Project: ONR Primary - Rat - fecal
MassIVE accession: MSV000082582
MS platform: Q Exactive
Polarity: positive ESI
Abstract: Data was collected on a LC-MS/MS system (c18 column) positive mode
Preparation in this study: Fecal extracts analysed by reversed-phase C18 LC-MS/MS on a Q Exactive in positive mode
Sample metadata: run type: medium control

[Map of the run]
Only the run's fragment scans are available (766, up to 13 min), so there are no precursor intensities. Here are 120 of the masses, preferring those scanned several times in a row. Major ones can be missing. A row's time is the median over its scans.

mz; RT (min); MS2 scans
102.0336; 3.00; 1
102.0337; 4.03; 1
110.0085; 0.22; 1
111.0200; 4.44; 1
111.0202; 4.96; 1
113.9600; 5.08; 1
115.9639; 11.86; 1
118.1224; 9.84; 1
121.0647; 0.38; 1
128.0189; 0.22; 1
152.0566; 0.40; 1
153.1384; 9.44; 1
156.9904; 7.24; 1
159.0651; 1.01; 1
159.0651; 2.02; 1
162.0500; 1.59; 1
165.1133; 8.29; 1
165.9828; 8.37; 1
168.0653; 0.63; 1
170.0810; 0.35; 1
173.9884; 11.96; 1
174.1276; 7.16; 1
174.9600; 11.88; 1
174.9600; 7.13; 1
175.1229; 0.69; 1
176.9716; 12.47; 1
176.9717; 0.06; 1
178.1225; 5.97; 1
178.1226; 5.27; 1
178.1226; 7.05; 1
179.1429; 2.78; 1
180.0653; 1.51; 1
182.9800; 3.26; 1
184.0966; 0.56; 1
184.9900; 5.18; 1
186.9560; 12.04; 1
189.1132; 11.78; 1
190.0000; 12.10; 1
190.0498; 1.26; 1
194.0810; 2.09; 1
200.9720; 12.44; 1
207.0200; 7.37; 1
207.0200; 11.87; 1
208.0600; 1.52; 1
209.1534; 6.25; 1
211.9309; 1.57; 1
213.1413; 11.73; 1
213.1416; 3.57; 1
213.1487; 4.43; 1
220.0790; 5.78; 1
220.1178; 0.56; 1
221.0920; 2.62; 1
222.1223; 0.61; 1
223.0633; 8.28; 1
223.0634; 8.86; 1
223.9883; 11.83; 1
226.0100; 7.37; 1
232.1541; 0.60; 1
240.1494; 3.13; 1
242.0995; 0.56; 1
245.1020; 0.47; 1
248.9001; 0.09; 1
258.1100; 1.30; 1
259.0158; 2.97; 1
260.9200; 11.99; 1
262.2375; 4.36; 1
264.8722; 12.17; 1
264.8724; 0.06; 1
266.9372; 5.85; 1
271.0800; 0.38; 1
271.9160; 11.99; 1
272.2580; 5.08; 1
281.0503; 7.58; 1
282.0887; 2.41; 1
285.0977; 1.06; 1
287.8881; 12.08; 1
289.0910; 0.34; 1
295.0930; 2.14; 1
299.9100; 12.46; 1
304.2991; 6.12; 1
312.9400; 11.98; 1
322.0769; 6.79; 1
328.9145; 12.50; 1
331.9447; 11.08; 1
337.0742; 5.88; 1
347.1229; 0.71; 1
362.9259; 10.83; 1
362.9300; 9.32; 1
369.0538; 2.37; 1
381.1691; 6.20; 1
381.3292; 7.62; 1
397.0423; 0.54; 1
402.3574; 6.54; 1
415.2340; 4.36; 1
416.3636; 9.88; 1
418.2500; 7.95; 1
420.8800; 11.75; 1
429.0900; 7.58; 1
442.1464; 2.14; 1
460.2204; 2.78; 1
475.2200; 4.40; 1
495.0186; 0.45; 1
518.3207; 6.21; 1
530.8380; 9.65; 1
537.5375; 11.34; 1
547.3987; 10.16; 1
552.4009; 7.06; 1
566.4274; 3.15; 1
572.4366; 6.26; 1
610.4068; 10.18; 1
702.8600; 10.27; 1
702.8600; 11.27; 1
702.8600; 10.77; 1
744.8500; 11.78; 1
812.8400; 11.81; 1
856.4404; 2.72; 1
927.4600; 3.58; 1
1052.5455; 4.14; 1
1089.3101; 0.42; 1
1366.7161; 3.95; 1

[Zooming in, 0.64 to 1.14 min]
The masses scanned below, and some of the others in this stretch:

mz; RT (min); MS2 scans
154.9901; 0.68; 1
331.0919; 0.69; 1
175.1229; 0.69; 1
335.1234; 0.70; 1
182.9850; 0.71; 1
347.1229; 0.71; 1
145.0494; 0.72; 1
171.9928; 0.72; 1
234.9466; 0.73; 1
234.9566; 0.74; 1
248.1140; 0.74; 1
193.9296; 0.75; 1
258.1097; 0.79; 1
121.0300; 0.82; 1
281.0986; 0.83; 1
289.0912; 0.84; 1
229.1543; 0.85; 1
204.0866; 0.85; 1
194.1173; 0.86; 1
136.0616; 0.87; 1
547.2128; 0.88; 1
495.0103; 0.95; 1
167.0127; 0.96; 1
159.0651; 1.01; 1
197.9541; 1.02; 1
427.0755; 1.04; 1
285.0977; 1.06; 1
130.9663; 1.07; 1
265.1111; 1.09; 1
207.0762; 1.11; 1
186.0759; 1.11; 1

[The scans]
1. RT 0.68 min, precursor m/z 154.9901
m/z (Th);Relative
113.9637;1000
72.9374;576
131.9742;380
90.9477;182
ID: Likely inorganic or metal-containing ion. Confidence 0.80.

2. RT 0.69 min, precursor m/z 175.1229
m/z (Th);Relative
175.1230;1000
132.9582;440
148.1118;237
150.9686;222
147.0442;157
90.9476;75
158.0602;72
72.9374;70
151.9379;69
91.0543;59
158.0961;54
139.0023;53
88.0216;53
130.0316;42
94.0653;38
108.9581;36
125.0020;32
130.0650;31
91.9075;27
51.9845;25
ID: The ion is C11H15N2+. This scan alone may not settle the call.

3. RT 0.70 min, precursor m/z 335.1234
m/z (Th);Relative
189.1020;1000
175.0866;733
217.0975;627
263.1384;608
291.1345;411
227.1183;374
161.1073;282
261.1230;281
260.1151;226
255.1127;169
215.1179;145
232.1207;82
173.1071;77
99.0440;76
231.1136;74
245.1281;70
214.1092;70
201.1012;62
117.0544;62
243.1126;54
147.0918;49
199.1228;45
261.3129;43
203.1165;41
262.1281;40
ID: Best ion formula, uncertain: C16H19N2O6+. Confidence 0.83.
Peak assignments:
- m/z 99.0440 C5H7O2+
- m/z 117.0544 C5H9O3+
- m/z 147.0918 C9H11N2+
- m/z 161.1073 C10H13N2+
- m/z 173.1071 C11H13N2+
- m/z 175.0866 C10H11N2O+
- m/z 189.1020 C11H13N2O+
- m/z 199.1228 C13H15N2+
- m/z 215.1179 C13H15N2O+
- m/z 217.0975 C12H13N2O2+
- m/z 227.1183 C14H15N2O+
- m/z 231.1136 C13H15N2O2+
- m/z 243.1126 C14H15N2O2+ (loss of C2H4O4)
- m/z 245.1281 C14H17N2O2+ (loss of C2H2O4)
- m/z 255.1127 C15H15N2O2+ (loss of CH4O4)
- m/z 260.1151 C14H16N2O3+•
- m/z 261.1230 C14H17N2O3+ (loss of C2H2O3)
- m/z 263.1384 C14H19N2O3+ (loss of C2O3)
- m/z 291.1345 C15H19N2O4+ (loss of CO2)

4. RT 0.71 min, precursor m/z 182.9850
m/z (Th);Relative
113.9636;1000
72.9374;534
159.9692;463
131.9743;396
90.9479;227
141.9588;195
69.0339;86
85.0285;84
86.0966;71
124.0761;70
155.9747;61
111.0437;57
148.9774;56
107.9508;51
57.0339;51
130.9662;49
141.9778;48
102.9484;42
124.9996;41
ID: Likely inorganic or metal-containing ion. Confidence 0.80.

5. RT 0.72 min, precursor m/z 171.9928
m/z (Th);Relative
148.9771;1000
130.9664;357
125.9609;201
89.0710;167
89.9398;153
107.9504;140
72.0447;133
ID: Likely inorganic or metal-containing ion. Confidence 0.80.

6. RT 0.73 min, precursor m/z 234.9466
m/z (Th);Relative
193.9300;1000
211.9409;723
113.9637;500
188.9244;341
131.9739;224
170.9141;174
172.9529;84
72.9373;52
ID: Likely inorganic or metal-containing ion. Confidence 0.80.

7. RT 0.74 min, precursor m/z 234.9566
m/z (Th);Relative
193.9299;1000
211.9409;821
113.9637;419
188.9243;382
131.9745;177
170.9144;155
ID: Likely inorganic or metal-containing ion. Confidence 0.80.

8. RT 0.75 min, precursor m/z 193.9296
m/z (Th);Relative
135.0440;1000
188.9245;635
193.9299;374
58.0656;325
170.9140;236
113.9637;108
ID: Precursor loses HPO3 to 113.9637.

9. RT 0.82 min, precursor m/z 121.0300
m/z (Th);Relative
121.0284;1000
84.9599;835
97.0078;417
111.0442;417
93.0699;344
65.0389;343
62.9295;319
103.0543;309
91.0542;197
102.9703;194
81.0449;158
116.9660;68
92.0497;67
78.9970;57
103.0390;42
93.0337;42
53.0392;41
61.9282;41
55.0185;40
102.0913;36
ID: Best ion formula, uncertain: C7H5O2+. Much of the strong signal is not assigned to this ion.

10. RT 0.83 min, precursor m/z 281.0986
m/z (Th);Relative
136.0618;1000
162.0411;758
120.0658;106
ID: Tentatively 3-hydroxy-2-(7H-purin-6-ylcarbamoylamino)butanoic acid, CC(O)C(NC(=O)Nc1ncnc2nc[nH]c12)C(=O)O (C10H12N6O4, [M+H]+). Confidence 0.66.
Peak assignments:
- m/z 120.0658 C4H10NO3+
- m/z 136.0618 C5H6N5+
- m/z 162.0411 C6H4N5O+
Chance of each structure for C10H12N6O4 [M+H]+:
- 3-hydroxy-2-(7H-purin-6-ylcarbamoylamino)butanoic acid, CC(O)C(NC(=O)Nc1ncnc2nc[nH]c12)C(=O)O: 66%
- none of these: 34%

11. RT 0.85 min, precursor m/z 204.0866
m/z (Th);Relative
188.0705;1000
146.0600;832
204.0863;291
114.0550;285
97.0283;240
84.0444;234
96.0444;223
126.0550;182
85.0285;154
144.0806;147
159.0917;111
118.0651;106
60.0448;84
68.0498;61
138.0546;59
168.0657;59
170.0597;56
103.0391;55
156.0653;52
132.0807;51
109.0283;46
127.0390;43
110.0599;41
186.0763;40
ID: The ion is C8H14NO5+. This scan alone may not settle the call. Much of the strong signal is not assigned to this ion.

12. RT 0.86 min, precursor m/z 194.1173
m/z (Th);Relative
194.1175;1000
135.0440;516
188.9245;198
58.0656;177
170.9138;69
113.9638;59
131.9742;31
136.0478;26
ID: Tentatively (4-carboxyphenyl)methyl-trimethylazanium, C[N+](C)(C)Cc1ccc(C(=O)O)cc1 (C11H16NO2, [M]+). Confidence 0.67.
Peak assignments:
- m/z 58.0656 C3H8N+
- m/z 135.0440 C8H7O2+ (loss of C3H9N)
- m/z 194.1175 C11H16NO2+ precursor
Chance of each structure for C11H16NO2 [M]+:
- (4-carboxyphenyl)methyl-trimethylazanium, C[N+](C)(C)Cc1ccc(C(=O)O)cc1: 67%
- (3-carboxyphenyl)methyl-trimethylazanium, C[N+](C)(C)Cc1cccc(C(=O)O)c1: 3%
- none of these: 30%

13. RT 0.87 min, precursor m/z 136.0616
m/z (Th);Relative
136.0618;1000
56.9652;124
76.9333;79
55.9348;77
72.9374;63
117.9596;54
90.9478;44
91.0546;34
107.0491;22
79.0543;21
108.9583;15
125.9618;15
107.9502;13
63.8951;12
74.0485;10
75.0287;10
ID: Likely inorganic or metal-containing ion. Confidence 0.80.

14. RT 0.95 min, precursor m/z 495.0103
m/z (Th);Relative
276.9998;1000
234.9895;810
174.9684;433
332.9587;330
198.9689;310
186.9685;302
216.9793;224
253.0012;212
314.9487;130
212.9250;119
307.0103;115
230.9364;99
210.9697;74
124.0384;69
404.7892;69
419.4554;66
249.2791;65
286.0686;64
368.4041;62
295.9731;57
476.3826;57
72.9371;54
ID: Likely inorganic or metal-containing ion. Confidence 0.80.

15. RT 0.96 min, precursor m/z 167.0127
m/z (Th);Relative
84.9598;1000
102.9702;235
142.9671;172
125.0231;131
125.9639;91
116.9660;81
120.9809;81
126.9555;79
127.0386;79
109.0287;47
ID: Likely inorganic or metal-containing ion. Confidence 0.80.

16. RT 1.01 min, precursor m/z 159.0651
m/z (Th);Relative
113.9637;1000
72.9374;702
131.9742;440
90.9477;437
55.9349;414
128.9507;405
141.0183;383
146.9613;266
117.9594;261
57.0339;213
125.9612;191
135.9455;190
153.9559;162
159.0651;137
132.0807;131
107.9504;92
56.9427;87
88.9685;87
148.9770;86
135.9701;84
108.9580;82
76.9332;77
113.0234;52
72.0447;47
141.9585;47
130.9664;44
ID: Best ion formula, uncertain: C7H11O4+. The call may need more than this one scan. Much of the strong signal is not assigned to this ion.

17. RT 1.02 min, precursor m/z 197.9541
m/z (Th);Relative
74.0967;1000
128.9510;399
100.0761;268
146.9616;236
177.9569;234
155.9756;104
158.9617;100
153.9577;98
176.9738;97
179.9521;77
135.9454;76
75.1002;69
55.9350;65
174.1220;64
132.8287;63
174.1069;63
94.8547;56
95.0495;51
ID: Likely inorganic or metal-containing ion. Confidence 0.65.

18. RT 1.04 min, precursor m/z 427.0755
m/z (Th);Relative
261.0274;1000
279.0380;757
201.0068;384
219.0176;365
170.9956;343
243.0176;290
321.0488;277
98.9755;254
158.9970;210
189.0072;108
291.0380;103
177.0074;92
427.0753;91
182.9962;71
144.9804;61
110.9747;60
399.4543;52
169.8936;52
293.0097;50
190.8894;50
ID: Likely metal adduct ion. Confidence 0.58.

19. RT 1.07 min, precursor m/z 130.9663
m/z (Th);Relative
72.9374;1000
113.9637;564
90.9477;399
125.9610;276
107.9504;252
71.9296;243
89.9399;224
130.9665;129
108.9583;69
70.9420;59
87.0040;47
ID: Likely inorganic or metal-containing ion. Confidence 0.80.

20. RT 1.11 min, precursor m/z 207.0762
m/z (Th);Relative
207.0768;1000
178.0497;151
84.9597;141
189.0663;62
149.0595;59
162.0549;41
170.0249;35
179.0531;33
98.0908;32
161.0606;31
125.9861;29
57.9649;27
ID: Best ion formula, uncertain: C10H11N2O3+. This scan alone may not settle the call.

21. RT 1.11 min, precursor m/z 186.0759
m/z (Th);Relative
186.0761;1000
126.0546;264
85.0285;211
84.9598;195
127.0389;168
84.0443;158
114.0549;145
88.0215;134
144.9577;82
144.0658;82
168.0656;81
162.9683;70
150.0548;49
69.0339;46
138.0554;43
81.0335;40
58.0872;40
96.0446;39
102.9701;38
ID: Best ion formula, uncertain: C8H12NO4+. Confidence 0.66.
Peak assignments:
- m/z 69.0339 C4H5O+
- m/z 81.0335 C5H5O+
- m/z 84.0443 C4H6NO+
- m/z 85.0285 C4H5O2+
- m/z 96.0446 C5H6NO+ (loss of C3H6O3)
- m/z 114.0549 C5H8NO2+ (loss of C3H4O2)
- m/z 126.0546 C6H8NO2+ (loss of C2H4O2)
- m/z 127.0389 C6H7O3+ (loss of C2H5NO)
- m/z 138.0554 C7H8NO2+ (loss of CH4O2)
- m/z 144.0658 C6H10NO3+ (loss of C2H2O)
- m/z 150.0548 C8H8NO2+ (loss of 2 H2O)
- m/z 168.0656 C8H10NO3+ (loss of H2O)
- m/z 186.0761 C8H12NO4+ precursor

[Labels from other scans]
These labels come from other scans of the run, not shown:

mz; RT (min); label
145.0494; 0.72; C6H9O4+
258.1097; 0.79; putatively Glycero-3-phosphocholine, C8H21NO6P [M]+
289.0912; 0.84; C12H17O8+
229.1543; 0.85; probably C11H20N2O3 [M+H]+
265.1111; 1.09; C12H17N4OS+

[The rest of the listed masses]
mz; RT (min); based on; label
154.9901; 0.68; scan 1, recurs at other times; probably an inorganic or metal-containing ion (perhaps background, or a peak's tail)
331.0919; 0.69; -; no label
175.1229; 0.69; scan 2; probably C11H15N2+
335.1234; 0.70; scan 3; tentatively C16H19N2O6+
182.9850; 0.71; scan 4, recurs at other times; probably an inorganic or metal-containing ion (perhaps background, or a peak's tail)
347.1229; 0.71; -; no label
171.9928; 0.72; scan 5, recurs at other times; probably an inorganic or metal-containing ion (perhaps background, or a peak's tail)
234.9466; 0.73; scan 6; probably an inorganic or metal-containing ion
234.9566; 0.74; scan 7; probably an inorganic or metal-containing ion
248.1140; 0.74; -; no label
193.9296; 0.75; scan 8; no label
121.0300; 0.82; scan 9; tentatively C7H5O2+ (the spectrum may be mixed)
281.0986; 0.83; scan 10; tentatively 3-hydroxy-2-(7H-purin-6-ylcarbamoylamino)butanoic acid, C10H12N6O4 [M+H]+
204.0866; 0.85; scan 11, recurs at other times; probably C8H14NO5+ (the spectrum may be mixed) (perhaps background, or a peak's tail)
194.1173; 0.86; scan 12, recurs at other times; tentatively (4-carboxyphenyl)methyl-trimethylazanium, C11H16NO2 [M]+, usually a lab contaminant (perhaps background, or a peak's tail)
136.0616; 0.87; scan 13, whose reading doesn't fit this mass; no label
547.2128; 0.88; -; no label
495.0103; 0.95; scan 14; probably an inorganic or metal-containing ion
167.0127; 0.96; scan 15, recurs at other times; probably an inorganic or metal-containing ion (perhaps background, or a peak's tail)
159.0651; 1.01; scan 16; tentatively C7H11O4+ (the spectrum may be mixed)
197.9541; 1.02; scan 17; probably an inorganic or metal-containing ion
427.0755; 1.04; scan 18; probably a metal adduct ion
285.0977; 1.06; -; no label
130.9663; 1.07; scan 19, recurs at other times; probably an inorganic or metal-containing ion (perhaps background, or a peak's tail)
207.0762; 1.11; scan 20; tentatively C10H11N2O3+
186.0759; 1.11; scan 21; tentatively C8H12NO4+